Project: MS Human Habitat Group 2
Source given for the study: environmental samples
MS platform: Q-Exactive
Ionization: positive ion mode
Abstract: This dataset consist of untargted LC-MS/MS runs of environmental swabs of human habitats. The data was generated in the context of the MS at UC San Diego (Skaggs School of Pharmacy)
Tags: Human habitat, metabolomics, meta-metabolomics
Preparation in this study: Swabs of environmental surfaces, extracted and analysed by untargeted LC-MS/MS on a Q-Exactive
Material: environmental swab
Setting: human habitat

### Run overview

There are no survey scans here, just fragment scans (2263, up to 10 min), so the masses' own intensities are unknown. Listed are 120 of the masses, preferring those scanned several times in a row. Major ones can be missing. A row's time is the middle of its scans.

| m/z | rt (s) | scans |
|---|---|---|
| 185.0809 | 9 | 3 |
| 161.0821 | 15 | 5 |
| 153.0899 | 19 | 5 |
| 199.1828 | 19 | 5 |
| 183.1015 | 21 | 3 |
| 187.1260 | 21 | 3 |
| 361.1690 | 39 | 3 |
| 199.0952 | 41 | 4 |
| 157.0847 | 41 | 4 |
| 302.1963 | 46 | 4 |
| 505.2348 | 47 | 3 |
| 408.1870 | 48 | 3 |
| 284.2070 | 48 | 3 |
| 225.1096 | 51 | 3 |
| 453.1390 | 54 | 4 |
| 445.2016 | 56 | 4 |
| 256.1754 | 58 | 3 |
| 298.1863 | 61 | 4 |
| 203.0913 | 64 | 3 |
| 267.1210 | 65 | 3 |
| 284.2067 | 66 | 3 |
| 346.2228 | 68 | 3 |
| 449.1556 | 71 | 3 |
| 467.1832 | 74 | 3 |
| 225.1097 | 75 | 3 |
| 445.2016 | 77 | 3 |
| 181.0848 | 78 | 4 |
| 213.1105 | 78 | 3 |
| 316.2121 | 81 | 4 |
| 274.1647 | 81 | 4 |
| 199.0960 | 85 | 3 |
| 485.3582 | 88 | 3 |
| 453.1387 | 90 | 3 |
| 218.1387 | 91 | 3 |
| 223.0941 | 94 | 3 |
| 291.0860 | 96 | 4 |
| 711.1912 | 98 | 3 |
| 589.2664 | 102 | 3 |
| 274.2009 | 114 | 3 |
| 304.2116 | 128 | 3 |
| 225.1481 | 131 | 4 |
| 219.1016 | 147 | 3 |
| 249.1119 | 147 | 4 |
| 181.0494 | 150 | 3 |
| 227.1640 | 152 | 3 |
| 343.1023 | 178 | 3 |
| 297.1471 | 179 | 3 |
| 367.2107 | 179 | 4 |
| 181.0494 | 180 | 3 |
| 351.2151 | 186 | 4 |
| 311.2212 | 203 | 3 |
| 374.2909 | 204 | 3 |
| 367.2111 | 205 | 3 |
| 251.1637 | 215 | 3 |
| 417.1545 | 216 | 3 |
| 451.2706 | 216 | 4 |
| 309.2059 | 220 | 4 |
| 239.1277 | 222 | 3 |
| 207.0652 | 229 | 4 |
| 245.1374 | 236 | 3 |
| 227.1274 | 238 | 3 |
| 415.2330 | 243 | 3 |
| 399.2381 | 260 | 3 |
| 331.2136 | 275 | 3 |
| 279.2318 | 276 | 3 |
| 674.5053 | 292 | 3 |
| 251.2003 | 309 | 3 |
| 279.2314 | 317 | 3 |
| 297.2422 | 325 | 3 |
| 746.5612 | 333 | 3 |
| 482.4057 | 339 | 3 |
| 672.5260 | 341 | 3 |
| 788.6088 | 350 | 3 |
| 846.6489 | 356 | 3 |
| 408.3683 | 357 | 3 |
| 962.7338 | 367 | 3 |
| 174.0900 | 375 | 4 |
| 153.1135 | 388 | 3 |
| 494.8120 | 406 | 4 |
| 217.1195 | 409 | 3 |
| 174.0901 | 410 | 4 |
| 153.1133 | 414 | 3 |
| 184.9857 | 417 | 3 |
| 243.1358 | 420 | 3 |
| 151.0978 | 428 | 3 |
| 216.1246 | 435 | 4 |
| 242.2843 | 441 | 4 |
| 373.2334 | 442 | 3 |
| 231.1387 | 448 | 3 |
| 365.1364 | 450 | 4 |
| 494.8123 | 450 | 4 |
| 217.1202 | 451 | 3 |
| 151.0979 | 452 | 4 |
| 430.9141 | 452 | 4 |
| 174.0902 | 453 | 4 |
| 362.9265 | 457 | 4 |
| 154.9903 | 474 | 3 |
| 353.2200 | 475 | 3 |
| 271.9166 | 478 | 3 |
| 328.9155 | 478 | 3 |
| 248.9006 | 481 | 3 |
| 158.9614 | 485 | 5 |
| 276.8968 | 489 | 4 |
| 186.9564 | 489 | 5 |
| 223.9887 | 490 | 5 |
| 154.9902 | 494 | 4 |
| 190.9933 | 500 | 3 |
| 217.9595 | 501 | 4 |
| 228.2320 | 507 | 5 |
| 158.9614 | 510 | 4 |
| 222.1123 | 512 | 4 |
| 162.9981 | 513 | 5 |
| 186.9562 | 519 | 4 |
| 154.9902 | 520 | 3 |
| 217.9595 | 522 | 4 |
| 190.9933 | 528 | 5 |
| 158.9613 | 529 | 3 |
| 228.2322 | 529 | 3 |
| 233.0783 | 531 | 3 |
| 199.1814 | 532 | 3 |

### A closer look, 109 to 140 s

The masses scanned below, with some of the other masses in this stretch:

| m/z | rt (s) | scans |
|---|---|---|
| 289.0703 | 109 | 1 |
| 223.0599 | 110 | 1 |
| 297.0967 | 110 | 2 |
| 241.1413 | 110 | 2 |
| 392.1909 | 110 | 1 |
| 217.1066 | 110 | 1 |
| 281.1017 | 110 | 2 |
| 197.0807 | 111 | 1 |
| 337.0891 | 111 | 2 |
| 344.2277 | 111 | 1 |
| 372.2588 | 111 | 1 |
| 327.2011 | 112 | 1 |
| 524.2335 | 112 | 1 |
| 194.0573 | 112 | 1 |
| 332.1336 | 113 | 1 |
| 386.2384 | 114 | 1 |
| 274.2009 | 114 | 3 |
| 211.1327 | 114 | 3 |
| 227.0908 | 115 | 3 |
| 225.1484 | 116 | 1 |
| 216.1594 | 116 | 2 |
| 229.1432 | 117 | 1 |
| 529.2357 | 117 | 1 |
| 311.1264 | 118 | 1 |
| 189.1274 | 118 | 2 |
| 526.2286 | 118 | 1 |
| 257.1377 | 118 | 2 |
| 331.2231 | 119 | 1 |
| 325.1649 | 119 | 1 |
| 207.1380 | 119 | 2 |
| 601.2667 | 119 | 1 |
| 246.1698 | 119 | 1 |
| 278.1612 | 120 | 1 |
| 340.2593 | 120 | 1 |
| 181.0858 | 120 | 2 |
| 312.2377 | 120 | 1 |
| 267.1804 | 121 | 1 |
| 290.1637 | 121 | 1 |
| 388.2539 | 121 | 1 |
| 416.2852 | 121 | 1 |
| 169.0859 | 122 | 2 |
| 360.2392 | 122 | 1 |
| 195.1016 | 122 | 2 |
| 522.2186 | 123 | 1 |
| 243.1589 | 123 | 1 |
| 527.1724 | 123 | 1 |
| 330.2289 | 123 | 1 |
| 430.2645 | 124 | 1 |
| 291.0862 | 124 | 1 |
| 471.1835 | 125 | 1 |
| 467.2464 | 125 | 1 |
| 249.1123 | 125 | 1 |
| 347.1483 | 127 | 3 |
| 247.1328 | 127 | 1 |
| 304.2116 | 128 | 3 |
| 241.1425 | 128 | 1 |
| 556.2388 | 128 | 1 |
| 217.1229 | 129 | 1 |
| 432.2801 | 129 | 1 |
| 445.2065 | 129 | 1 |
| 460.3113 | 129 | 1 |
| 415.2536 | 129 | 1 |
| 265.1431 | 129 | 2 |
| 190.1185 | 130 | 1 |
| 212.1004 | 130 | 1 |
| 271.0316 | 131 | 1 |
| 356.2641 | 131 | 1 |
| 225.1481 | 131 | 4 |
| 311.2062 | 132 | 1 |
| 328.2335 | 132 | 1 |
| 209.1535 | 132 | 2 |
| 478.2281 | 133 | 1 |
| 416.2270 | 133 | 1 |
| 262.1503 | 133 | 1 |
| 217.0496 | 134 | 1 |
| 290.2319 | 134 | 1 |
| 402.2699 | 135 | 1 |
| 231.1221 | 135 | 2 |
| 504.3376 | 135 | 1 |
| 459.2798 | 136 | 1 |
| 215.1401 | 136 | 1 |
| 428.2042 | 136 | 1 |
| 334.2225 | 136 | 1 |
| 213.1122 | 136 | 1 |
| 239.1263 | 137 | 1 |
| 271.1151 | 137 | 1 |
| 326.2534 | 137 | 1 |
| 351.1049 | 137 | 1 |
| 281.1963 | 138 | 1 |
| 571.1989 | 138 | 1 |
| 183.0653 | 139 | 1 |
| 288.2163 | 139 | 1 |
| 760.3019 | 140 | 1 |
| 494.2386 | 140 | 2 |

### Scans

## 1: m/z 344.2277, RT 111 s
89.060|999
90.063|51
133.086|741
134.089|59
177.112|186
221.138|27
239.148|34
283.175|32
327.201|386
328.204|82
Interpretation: Best structure, with high confidence: heptaethylene glycol, OCCOCCOCCOCCOCCOCCOCCO (C14H30O8, [M+NH4]+). Class: Organooxygen compounds.
Possible structures for C14H30O8 [M+NH4]+ (probability):
- heptaethylene glycol, OCCOCCOCCOCCOCCOCCOCCO: 0.96
- other: 0.04
Annotated peaks:
- 89.060 = C4H9O2+
- 133.086 = C6H13O3+
- 177.112 = C8H17O4+

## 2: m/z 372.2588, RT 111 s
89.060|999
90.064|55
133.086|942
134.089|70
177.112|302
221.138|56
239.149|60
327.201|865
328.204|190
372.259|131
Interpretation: Likely formula C16H34O8 ([M+NH4]+, ion C16H38NO8+). Class: Organooxygen compounds.
Possible structures for C16H34O8 [M+NH4]+ (probability):
- CCOCCOCCOCCOCCOCCOCCOCCO: 0.20
- other: 0.80
Annotated peaks:
- 89.060 = C4H9O2+
- 133.086 = C6H13O3+
- 177.112 = C8H17O4+
- 239.149 = C10H23O6+
- 327.201 = C14H31O8+ (loss of C2H7N)
- 372.259 = C16H38NO8+ (precursor)

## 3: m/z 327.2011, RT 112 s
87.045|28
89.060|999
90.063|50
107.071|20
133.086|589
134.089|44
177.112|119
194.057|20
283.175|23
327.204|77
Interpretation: Appears at about the same time as scan 1, and the two masses fit one molecule, C14H30O8, as [M+NH4]+ there and [M+H]+ here. That would make the ion C14H31O8+.
Annotated peaks:
- 89.060 = C4H9O2+
- 133.086 = C6H13O3+
- 177.112 = C8H17O4+
- 327.204 = C14H31O8+ (precursor)

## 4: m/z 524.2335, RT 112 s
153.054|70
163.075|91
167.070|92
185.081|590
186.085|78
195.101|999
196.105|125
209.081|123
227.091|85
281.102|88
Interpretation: Likely formula C22H34O13 ([M+NH4]+, ion C22H38NO13+).
Annotated peaks:
- 153.054 = C8H9O3+
- 163.075 = C10H11O2+
- 167.070 = C9H11O3+
- 185.081 = C9H13O4+
- 195.101 = C11H15O3+
- 209.081 = C11H13O4+
- 227.091 = C11H15O5+
- 281.102 = C14H17O6+

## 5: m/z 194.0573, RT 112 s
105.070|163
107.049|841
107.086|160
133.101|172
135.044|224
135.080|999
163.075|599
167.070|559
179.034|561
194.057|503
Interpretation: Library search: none. Formula: undetermined.

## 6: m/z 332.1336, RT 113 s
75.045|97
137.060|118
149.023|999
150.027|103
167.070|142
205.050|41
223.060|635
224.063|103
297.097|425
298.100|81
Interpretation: [M+NH4]+ of C14H18O8; a weak lead is bis(2,3-dihydroxypropyl) benzene-1,2-dicarboxylate, O=C(OCC(O)CO)c1ccccc1C(=O)OCC(O)CO or something close to it. Class: Benzene and substituted derivatives.
Possible structures for C14H18O8 [M+NH4]+ (probability):
- bis(2,3-dihydroxypropyl) benzene-1,2-dicarboxylate, O=C(OCC(O)CO)c1ccccc1C(=O)OCC(O)CO: 0.35
- bis(2,3-dihydroxypropyl) benzene-1,4-dicarboxylate, O=C(OCC(O)CO)c1ccc(C(=O)OCC(O)CO)cc1: 0.05
- other: 0.60
Annotated peaks:
- 75.045 = C3H7O2+
- 137.060 = C8H9O2+
- 149.023 = C8H5O3+
- 167.070 = C9H11O3+
- 205.050 = C11H9O4+
- 223.060 = C11H11O5+
- 297.097 = C14H17O7+ (loss of H2O + NH3)

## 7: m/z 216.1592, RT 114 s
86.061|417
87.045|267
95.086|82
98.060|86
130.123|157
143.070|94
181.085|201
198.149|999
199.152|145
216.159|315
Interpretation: Likely formula C11H21NO3 ([M+H]+, ion C11H22NO3+).
Annotated peaks:
- 86.061 = C4H8NO+
- 87.045 = C4H7O2+
- 95.086 = C7H11+
- 98.060 = C5H8NO+
- 130.123 = C7H16NO+ (loss of C4H6O2)
- 143.070 = C7H11O3+ (loss of C4H11N)
- 198.149 = C11H20NO2+ (loss of H2O)
- 216.159 = C11H22NO3+ (precursor)

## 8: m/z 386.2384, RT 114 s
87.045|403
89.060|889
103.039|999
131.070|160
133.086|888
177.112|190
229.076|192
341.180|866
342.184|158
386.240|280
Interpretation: Likely formula C16H32O9 ([M+NH4]+, ion C16H36NO9+).
Possible structures for C16H32O9 [M+NH4]+ (probability):
- CCOC(=O)COCCOCCOCCOCCOCCOCCO: 0.14
- other: 0.86
Annotated peaks:
- 87.045 = C4H7O2+
- 89.060 = C4H9O2+
- 103.039 = C4H7O3+
- 131.070 = C6H11O3+
- 133.086 = C6H13O3+
- 177.112 = C8H17O4+
- 341.180 = C14H29O9+ (loss of C2H7N)
- 386.240 = C16H36NO9+ (precursor)

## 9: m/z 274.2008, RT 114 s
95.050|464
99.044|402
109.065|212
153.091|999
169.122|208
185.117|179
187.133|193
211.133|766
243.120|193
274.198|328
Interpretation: Ion formula probably C14H28NO4+.
Annotated peaks:
- 95.050 = C6H7O+
- 99.044 = C5H7O2+
- 109.065 = C7H9O+
- 169.122 = C10H17O2+
- 185.117 = C10H17O3+ (loss of C4H11NO)
- 187.133 = C10H19O3+ (loss of C4H9NO)
- 211.133 = C12H19O3+

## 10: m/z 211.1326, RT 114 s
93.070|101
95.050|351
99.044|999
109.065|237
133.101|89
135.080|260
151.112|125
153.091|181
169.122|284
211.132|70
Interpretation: Composition C12H19O3+; not identified further.
Annotated peaks:
- 93.070 = C7H9+
- 95.050 = C6H7O+
- 99.044 = C5H7O2+
- 109.065 = C7H9O+
- 133.101 = C10H13+ (loss of C2H6O3)
- 135.080 = C9H11O+ (loss of C3H8O2)
- 151.112 = C10H15O+ (loss of C2H4O2)
- 153.091 = C9H13O2+ (loss of C3H6O)
- 169.122 = C10H17O2+ (loss of C2H2O)
- 211.132 = C12H19O3+ (precursor)

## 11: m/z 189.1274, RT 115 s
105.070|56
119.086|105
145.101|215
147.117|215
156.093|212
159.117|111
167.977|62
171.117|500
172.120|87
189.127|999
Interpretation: Composition C13H17O+; not identified further.
Annotated peaks:
- 105.070 = C8H9+ (loss of C5H8O)
- 119.086 = C9H11+ (loss of C4H6O)
- 145.101 = C11H13+ (loss of C2H4O)
- 147.117 = C11H15+ (loss of C2H2O)
- 156.093 = C12H12+•
- 159.117 = C12H15+ (loss of CH2O)
- 171.117 = C13H15+ (loss of H2O)
- 189.127 = C13H17O+ (precursor)

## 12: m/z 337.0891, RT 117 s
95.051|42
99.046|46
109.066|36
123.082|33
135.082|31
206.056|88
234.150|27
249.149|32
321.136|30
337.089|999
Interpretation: Comes out with scan 6, and together they fit one molecule, C14H18O8, as [M+NH4]+ there and [M+Na]+ here. The ion is then C14H18NaO8+.

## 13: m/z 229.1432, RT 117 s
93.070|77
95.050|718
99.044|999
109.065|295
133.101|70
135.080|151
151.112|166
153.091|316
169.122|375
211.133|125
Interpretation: Likely formula C12H20O4 ([M+H]+, ion C12H21O4+).
Annotated peaks:
- 93.070 = C7H9+
- 95.050 = C6H7O+
- 99.044 = C5H7O2+
- 109.065 = C7H9O+
- 133.101 = C10H13+
- 135.080 = C9H11O+
- 151.112 = C10H15O+ (loss of C2H6O3)
- 153.091 = C9H13O2+ (loss of C3H8O2)
- 169.122 = C10H17O2+ (loss of C2H4O2)
- 211.133 = C12H19O3+ (loss of H2O)

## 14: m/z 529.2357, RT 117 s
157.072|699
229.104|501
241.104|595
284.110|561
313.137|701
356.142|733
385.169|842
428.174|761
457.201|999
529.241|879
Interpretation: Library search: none. Formula: undetermined.

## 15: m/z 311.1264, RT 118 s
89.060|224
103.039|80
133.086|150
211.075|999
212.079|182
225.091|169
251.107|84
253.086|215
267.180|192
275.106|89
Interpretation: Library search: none. Formula: undetermined. Fragments with one fitting formula: 133.086 C6H13O3+, 103.039 C4H7O3+, 89.060 C4H9O2+. Possible markers: 89.060 (polyethylene glycol unit).

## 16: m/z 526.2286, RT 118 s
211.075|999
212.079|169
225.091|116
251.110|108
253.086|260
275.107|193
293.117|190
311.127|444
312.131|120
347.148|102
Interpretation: Likely formula C25H32O11 ([M+NH4]+, ion C25H36NO11+). Class: Diarylheptanoids.
Annotated peaks:
- 211.075 = C14H11O2+
- 225.091 = C15H13O2+
- 253.086 = C16H13O3+
- 275.107 = C19H15O2+

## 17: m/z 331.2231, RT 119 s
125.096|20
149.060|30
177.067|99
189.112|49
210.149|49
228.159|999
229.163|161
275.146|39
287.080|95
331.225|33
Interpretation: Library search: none. Ranked ion formulas (unconfirmed): C16H31N2O5+, score 0.17.

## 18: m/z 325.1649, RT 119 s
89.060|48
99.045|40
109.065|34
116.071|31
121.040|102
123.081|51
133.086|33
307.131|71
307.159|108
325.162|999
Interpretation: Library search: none. Formula: undetermined. Fragments with one fitting formula: 133.086 C6H13O3+, 123.081 C8H11O+, 116.071 C5H10NO2+, 109.065 C7H9O+, 99.045 C5H7O2+, 89.060 C4H9O2+. Possible markers: 133.086 (polyethylene glycol unit), 89.060 (polyethylene glycol unit).

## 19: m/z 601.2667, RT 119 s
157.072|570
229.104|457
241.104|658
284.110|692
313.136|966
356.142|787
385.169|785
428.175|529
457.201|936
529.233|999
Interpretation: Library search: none. Formula: undetermined.

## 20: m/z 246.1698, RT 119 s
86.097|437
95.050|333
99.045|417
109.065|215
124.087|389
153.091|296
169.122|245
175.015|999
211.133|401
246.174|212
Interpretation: Comes out with scan 13, and the two masses fit one molecule, C12H20O4, as [M+H]+ there and [M+NH4]+ here. The ion is then C12H24NO4+.
Annotated peaks:
- 86.097 = C5H12N+
- 95.050 = C6H7O+
- 99.045 = C5H7O2+
- 109.065 = C7H9O+
- 153.091 = C9H13O2+
- 169.122 = C10H17O2+ (loss of C2H7NO2)
- 211.133 = C12H19O3+ (loss of H2O + NH3)

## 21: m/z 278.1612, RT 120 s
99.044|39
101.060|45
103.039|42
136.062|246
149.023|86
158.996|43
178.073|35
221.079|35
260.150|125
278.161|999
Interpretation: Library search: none. Formula: undetermined. Fragments with one fitting formula: 136.062 C5H6N5+, 103.039 C4H7O3+, 101.060 C5H9O2+, 99.044 C5H7O2+. Possible markers: 136.062 (protonated adenine).

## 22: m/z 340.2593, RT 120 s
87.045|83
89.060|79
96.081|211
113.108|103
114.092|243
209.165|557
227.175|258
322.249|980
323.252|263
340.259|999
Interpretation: [M+H]+ of C18H33N3O3, probably O=C1CCCCCNC(=O)CCCCCNC(=O)CCCCCN1.
Possible structures for C18H33N3O3 [M+H]+ (probability):
- O=C1CCCCCNC(=O)CCCCCNC(=O)CCCCCN1: 0.71
- other: 0.29
Annotated peaks:
- 87.045 = C4H7O2+
- 96.081 = C6H10N+
- 113.108 = C6H13N2+
- 114.092 = C6H12NO+
- 209.165 = C12H21N2O+
- 227.175 = C12H23N2O2+
- 322.249 = C18H32N3O2+ (loss of H2O)
- 340.259 = C18H34N3O3+ (precursor)

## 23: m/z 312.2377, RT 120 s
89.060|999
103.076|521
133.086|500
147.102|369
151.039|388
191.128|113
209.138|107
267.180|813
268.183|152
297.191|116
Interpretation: Likely formula C14H30O6 ([M+NH4]+, ion C14H34NO6+).
Annotated peaks:
- 89.060 = C4H9O2+
- 103.076 = C5H11O2+
- 133.086 = C6H13O3+
- 147.102 = C7H15O3+
- 209.138 = C9H21O5+
- 267.180 = C12H27O6+ (loss of C2H7N)

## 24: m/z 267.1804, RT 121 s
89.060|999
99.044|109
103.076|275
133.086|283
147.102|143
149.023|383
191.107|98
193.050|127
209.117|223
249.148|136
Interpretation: Likely formula C12H26O6 ([M+H]+, ion C12H27O6+).
Annotated peaks:
- 89.060 = C4H9O2+
- 99.044 = C5H7O2+
- 103.076 = C5H11O2+
- 133.086 = C6H13O3+
- 147.102 = C7H15O3+

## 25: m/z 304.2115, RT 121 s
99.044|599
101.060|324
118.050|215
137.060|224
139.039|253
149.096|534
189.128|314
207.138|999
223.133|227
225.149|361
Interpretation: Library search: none. Ranked ion formulas (unconfirmed): C15H30NO5+, score 0.80. If C15H30NO5+: fragments: 225.149 C13H21O3+, 223.133 C13H19O3+, 207.138 C13H19O2+, 189.128 C13H17O+, 149.096 C10H13O+, 139.039 C7H7O3+, 137.060 C8H9O2+, 118.050 C4H8NO3+, 101.060 C5H9O2+, 99.044 C5H7O2+.

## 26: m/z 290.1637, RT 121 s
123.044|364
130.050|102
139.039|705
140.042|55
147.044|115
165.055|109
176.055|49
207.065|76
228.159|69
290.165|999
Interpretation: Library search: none. Formula: undetermined.

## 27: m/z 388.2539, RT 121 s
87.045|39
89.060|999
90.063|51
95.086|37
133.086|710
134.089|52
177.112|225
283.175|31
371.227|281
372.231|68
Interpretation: [M+NH4]+ of C16H34O9, probably Octaethylene glycol, OCCOCCOCCOCCOCCOCCOCCOCCO. Class: Organooxygen compounds.
Possible structures for C16H34O9 [M+NH4]+ (probability):
- Octaethylene glycol, OCCOCCOCCOCCOCCOCCOCCOCCO: 0.90
- other: 0.10
Annotated peaks:
- 89.060 = C4H9O2+
- 133.086 = C6H13O3+
- 177.112 = C8H17O4+
- 371.227 = C16H35O9+ (loss of NH3)

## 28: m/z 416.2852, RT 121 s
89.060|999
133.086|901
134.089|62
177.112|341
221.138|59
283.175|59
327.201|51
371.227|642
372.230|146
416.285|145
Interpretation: Likely formula C18H38O9 ([M+NH4]+, ion C18H42NO9+). Class: Organooxygen compounds.
Possible structures for C18H38O9 [M+NH4]+ (probability):
- 3,6,9,12,15,18,21,24-octaoxahexacosan-1-ol, CCOCCOCCOCCOCCOCCOCCOCCOCCO: 0.41
- other: 0.59
Annotated peaks:
- 89.060 = C4H9O2+
- 133.086 = C6H13O3+
- 177.112 = C8H17O4+
- 221.138 = C10H21O5+
- 283.175 = C12H27O7+
- 371.227 = C16H35O9+ (loss of C2H7N)
- 416.285 = C18H42NO9+ (precursor)

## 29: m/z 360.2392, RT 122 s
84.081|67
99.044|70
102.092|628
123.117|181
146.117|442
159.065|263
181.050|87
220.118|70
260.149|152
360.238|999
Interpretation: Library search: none. Formula: undetermined. Fragments with one fitting formula: 146.117 C7H16NO2+, 123.117 C9H15+, 102.092 C5H12NO+, 99.044 C5H7O2+, 84.081 C5H10N+.

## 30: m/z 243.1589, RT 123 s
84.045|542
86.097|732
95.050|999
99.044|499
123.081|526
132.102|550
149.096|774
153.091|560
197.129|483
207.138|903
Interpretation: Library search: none. Formula: undetermined. Precursor loses 2 H2O to 207.138. Fragments with one fitting formula: 123.081 C8H11O+, 99.044 C5H7O2+, 95.050 C6H7O+, 86.097 C5H12N+. Possible markers: 86.097 (leucine or isoleucine immonium).

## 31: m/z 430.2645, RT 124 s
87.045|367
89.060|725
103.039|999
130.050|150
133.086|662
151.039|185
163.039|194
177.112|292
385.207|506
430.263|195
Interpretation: Likely formula C18H36O10 ([M+NH4]+, ion C18H40NO10+).
Possible structures for C18H36O10 [M+NH4]+ (probability):
- CCOC(=O)COCCOCCOCCOCCOCCOCCOCCO: 0.35
- COC(=O)CCOCCOCCOCCOCCOCCOCCOCCO: 0.13
- other: 0.52
Annotated peaks:
- 87.045 = C4H7O2+
- 89.060 = C4H9O2+
- 103.039 = C4H7O3+
- 133.086 = C6H13O3+
- 151.039 = C8H7O3+
- 163.039 = C9H7O3+
- 177.112 = C8H17O4+
- 385.207 = C16H33O10+ (loss of C2H7N)
- 430.263 = C18H40NO10+ (precursor)

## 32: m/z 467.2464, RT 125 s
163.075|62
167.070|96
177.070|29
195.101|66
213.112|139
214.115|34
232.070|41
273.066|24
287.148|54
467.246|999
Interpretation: Likely formula C19H40O11 ([M+Na]+, ion C19H40NaO11+). This ion alone may not settle the call.
Annotated peaks:
- 163.075 = C10H11O2+
- 167.070 = C9H11O3+
- 177.070 = C14H9+
- 195.101 = C11H15O3+
- 213.112 = C11H17O4+
- 467.246 = C19H40NaO11+ (precursor)

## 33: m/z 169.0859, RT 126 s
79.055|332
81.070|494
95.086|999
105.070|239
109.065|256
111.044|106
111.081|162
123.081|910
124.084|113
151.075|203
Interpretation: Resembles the [M+H]+ spectrum of Terrein (CCCC1CC(=O)C(=O)C1=O, m/z 155.0703); the precursor differs by +CH2. That gives C9H12O3 ([M+H]+). The link is tentative.
Annotated peaks:
- 79.055 = C6H7+ (loss of C3H6O3)
- 81.070 = C6H9+ (loss of C3H4O3)
- 95.086 = C7H11+ (loss of C2H2O3)
- 105.070 = C8H9+ (loss of CH2O2 + H2O)
- 109.065 = C7H9O+ (loss of C2H4O2)
- 111.044 = C6H7O2+ (loss of C3H6O)
- 111.081 = C7H11O+ (loss of C2H2O2)
- 123.081 = C8H11O+ (loss of CH2O2)
- 151.075 = C9H11O2+ (loss of H2O)

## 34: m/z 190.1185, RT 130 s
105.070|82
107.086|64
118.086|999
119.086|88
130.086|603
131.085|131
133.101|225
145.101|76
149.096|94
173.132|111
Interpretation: Likely formula C7H15N3O3 ([M+H]+, ion C7H16N3O3+).
Possible structures for C7H15N3O3 [M+H]+ (probability):
- ethyl 3-amino-3-(carbamoylamino)butanoate, CCOC(=O)CC(C)(N)NC(N)=O: 0.10
- other: 0.90
Annotated peaks:
- 118.086 = C5H12NO2+ (loss of C2H4N2O)
- 130.086 = C6H12NO2+ (loss of CH4N2O)

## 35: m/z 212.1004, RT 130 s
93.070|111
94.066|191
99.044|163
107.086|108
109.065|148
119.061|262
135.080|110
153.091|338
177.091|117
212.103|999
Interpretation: Elutes with scan 34, and the two masses fit one molecule, C7H15N3O3, as [M+H]+ there and [M+Na]+ here. Without that clue: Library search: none. Formula: undetermined. Fragments with one fitting formula: 99.044 C5H7O2+.

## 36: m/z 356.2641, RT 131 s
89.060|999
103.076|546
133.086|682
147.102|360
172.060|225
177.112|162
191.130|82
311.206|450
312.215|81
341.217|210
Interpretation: Ion formula probably C16H38NO7+. Class: Organooxygen compounds.
Annotated peaks:
- 89.060 = C4H9O2+
- 103.076 = C5H11O2+
- 133.086 = C6H13O3+
- 147.102 = C7H15O3+
- 177.112 = C8H17O4+
- 311.206 = C14H31O7+ (loss of C2H7N)

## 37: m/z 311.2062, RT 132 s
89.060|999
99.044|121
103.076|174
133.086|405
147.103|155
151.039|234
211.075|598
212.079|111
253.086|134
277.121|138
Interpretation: Ion formula probably C14H31O7+.
Annotated peaks:
- 89.060 = C4H9O2+
- 99.044 = C5H7O2+
- 103.076 = C5H11O2+
- 133.086 = C6H13O3+

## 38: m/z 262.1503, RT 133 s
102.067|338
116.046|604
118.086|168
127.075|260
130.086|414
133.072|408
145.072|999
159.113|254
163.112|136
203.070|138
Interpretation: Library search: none. Formula: undetermined. Fragments with one fitting formula: 159.113 C7H15N2O2+, 102.067 C3H8N3O+.

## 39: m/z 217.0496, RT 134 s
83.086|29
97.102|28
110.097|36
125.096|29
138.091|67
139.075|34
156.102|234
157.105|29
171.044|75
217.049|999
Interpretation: Ion formula probably C12H9O4+.

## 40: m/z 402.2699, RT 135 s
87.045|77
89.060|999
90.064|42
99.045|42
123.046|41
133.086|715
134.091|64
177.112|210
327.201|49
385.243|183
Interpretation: Likely formula C17H36O9 ([M+NH4]+, ion C17H40NO9+). Class: Organooxygen compounds.
Possible structures for C17H36O9 [M+NH4]+ (probability):
- COCCOCCOCCOCCOCCOCCOCCOCCO: 0.10
- CC(O)COCCOCCOCCOCCOCCOCCOCCO: 0.04
- OCCCOCCOCCOCCOCCOCCOCCOCCO (in silico): 0.03
- other: 0.83
Annotated peaks:
- 87.045 = C4H7O2+
- 89.060 = C4H9O2+
- 133.086 = C6H13O3+
- 177.112 = C8H17O4+

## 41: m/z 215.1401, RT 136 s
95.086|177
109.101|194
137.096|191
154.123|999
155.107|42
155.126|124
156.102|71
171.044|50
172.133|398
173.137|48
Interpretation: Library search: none. Formula: undetermined. Fragments with one fitting formula: 172.133 C9H18NO2+, 154.123 C9H16NO+, 137.096 C9H13O+, 109.101 C8H13+, 95.086 C7H11+.

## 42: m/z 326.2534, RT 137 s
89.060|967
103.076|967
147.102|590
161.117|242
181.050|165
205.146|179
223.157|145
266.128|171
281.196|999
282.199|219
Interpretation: Ion formula probably C15H36NO6+.
Annotated peaks:
- 89.060 = C4H9O2+
- 103.076 = C5H11O2+
- 147.102 = C7H15O3+
- 161.117 = C8H17O3+
- 281.196 = C13H29O6+ (loss of C2H7N)

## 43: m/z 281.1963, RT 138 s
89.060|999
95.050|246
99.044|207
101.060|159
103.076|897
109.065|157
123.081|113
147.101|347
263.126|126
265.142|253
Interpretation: Likely formula C13H28O6 ([M+H]+, ion C13H29O6+).
Annotated peaks:
- 89.060 = C4H9O2+
- 95.050 = C6H7O+
- 99.044 = C5H7O2+
- 101.060 = C5H9O2+
- 103.076 = C5H11O2+
- 109.065 = C7H9O+
- 123.081 = C8H11O+
- 147.101 = C7H15O3+

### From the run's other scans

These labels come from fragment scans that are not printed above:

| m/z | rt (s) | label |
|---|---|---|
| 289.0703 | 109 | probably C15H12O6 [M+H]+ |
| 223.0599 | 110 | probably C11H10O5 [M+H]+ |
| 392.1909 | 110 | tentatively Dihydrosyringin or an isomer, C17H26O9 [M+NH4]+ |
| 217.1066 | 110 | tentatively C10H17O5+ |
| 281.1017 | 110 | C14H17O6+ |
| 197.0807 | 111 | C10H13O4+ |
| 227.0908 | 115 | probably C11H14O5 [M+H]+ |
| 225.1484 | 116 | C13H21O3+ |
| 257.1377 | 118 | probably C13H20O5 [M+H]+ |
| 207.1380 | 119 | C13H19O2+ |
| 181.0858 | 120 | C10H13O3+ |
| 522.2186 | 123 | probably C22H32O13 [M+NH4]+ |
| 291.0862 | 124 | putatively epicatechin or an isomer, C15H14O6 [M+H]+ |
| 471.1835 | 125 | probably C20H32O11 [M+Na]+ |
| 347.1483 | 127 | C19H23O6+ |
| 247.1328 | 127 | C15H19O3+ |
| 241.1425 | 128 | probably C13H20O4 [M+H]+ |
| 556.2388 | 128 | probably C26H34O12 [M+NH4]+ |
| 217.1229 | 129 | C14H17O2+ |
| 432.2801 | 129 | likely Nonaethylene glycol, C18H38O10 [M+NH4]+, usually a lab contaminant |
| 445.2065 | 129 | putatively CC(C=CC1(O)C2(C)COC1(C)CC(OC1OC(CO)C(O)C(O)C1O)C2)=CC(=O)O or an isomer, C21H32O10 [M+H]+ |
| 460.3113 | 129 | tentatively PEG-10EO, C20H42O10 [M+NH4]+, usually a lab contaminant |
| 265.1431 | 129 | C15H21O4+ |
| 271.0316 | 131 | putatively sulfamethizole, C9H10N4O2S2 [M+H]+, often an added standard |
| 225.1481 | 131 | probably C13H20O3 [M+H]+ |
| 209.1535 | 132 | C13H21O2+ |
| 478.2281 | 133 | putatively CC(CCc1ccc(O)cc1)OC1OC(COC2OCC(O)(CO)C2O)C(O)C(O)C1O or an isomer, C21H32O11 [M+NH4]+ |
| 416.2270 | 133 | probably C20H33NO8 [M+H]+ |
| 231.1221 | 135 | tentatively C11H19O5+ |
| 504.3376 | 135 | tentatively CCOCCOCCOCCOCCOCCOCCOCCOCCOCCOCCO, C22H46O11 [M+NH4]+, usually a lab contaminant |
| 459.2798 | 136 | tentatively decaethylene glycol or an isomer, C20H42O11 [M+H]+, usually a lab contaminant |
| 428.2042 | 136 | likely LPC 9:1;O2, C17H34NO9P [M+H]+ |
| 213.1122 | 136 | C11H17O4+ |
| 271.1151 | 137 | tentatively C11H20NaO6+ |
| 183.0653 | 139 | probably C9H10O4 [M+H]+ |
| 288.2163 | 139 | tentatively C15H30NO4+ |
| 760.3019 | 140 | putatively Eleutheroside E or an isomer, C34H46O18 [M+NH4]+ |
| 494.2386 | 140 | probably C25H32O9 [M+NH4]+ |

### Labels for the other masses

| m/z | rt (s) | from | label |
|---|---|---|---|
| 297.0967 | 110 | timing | probably [M+H-H2O]+ of the molecule that gives 332.1336 (C14H18O8), usually a lab contaminant |
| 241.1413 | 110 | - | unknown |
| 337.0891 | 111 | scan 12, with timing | probably [M+Na]+ of the molecule that gives 332.1336 (C14H18O8), usually a lab contaminant |
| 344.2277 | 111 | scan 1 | heptaethylene glycol, C14H30O8 [M+NH4]+, usually a lab contaminant |
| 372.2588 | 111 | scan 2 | probably C16H34O8 [M+NH4]+, in a PEG-type series, so probably a contaminant |
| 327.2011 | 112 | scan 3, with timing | probably [M+H]+ of the molecule that gives 344.2277 (heptaethylene glycol), usually a lab contaminant |
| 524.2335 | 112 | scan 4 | probably C22H34O13 [M+NH4]+ |
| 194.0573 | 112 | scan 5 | unknown |
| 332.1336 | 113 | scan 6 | tentatively bis(2,3-dihydroxypropyl) benzene-1,2-dicarboxylate or an isomer, C14H18O8 [M+NH4]+, usually a lab contaminant |
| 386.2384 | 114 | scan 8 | probably C16H32O9 [M+NH4]+ |
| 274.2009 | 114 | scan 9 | tentatively C14H28NO4+ |
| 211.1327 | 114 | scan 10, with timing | probably [M+H-H2O]+ of the molecule that gives 229.1432 (C12H20O4) |
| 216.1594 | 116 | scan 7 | probably C11H21NO3 [M+H]+ |
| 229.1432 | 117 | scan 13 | probably C12H20O4 [M+H]+ |
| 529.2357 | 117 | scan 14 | unknown |
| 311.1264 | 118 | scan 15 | unknown |
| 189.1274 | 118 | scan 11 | C13H17O+ |
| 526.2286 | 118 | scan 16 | probably C25H32O11 [M+NH4]+ |
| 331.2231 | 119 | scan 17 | unknown |
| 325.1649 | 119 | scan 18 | unknown |
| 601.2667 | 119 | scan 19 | unknown |
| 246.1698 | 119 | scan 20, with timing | probably [M+NH4]+ of the molecule that gives 229.1432 (C12H20O4) |
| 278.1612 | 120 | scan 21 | unknown |
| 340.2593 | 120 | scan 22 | likely O=C1CCCCCNC(=O)CCCCCNC(=O)CCCCCN1, C18H33N3O3 [M+H]+, usually a lab contaminant |
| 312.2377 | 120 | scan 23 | probably C14H30O6 [M+NH4]+ |
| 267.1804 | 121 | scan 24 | probably C12H26O6 [M+H]+ |
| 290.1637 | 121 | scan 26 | unknown |
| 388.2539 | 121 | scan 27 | likely Octaethylene glycol, C16H34O9 [M+NH4]+, usually a lab contaminant |
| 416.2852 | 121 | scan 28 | probably C18H38O9 [M+NH4]+, in a PEG-type series, so probably a contaminant |
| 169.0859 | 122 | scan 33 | probably C9H12O3 [M+H]+ |
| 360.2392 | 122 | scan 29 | unknown |
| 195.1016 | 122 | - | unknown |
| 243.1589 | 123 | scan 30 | unknown |
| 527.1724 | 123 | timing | probably [M+Na]+ of the molecule that gives 522.2186 (C22H32O13) |
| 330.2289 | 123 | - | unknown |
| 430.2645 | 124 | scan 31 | probably C18H36O10 [M+NH4]+ |
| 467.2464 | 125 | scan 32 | probably C19H40O11 [M+Na]+ |
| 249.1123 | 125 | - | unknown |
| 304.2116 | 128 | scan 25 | unknown |
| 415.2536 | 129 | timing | probably [M+H]+ of the molecule that gives 432.2801 (likely Nonaethylene glycol), usually a lab contaminant |
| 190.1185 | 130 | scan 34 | probably C7H15N3O3 [M+H]+ |
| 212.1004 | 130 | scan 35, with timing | probably [M+Na]+ of the molecule that gives 190.1185 (C7H15N3O3) |
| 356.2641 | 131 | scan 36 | tentatively C16H38NO7+ |
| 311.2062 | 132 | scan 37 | tentatively C14H31O7+ |
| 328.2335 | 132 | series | probably an ethoxylated polymer, in a series 44.026 Da apart in neutral mass |
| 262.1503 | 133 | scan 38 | unknown |
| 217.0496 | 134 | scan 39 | tentatively C12H9O4+ |
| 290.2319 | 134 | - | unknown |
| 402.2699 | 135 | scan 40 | probably C17H36O9 [M+NH4]+ |
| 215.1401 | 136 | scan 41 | unknown |
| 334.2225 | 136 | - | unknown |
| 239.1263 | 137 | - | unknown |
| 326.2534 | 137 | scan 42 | tentatively C15H36NO6+ |
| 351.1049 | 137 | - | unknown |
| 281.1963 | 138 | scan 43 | probably C13H28O6 [M+H]+ |
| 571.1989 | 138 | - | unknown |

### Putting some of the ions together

- At 111 s, 2 masses probably come from one molecule, heptaethylene glycol (C14H30O8), usually a lab contaminant: 344.2277 [M+NH4]+ and 327.2011 [M+H]+.
- At 113 s, 3 masses probably come from one molecule, tentatively bis(2,3-dihydroxypropyl) benzene-1,2-dicarboxylate or an isomer (C14H18O8), usually a lab contaminant: 332.1336 [M+NH4]+, 337.0891 [M+Na]+ and 297.0967 [M+H-H2O]+.
- At 117 s, 3 masses probably come from one molecule, C12H20O4: 229.1432 [M+H]+, 246.1698 [M+NH4]+ and 211.1327 [M+H-H2O]+.
- At 123 s, 2 masses probably come from one molecule, C22H32O13: 522.2186 [M+NH4]+ and 527.1724 [M+Na]+.
- At 129 s, 2 masses probably come from one molecule, likely Nonaethylene glycol (C18H38O10), usually a lab contaminant: 432.2801 [M+NH4]+ and 415.2536 [M+H]+.
- At 130 s, 2 masses probably come from one molecule, C7H15N3O3: 190.1185 [M+H]+ and 212.1004 [M+Na]+.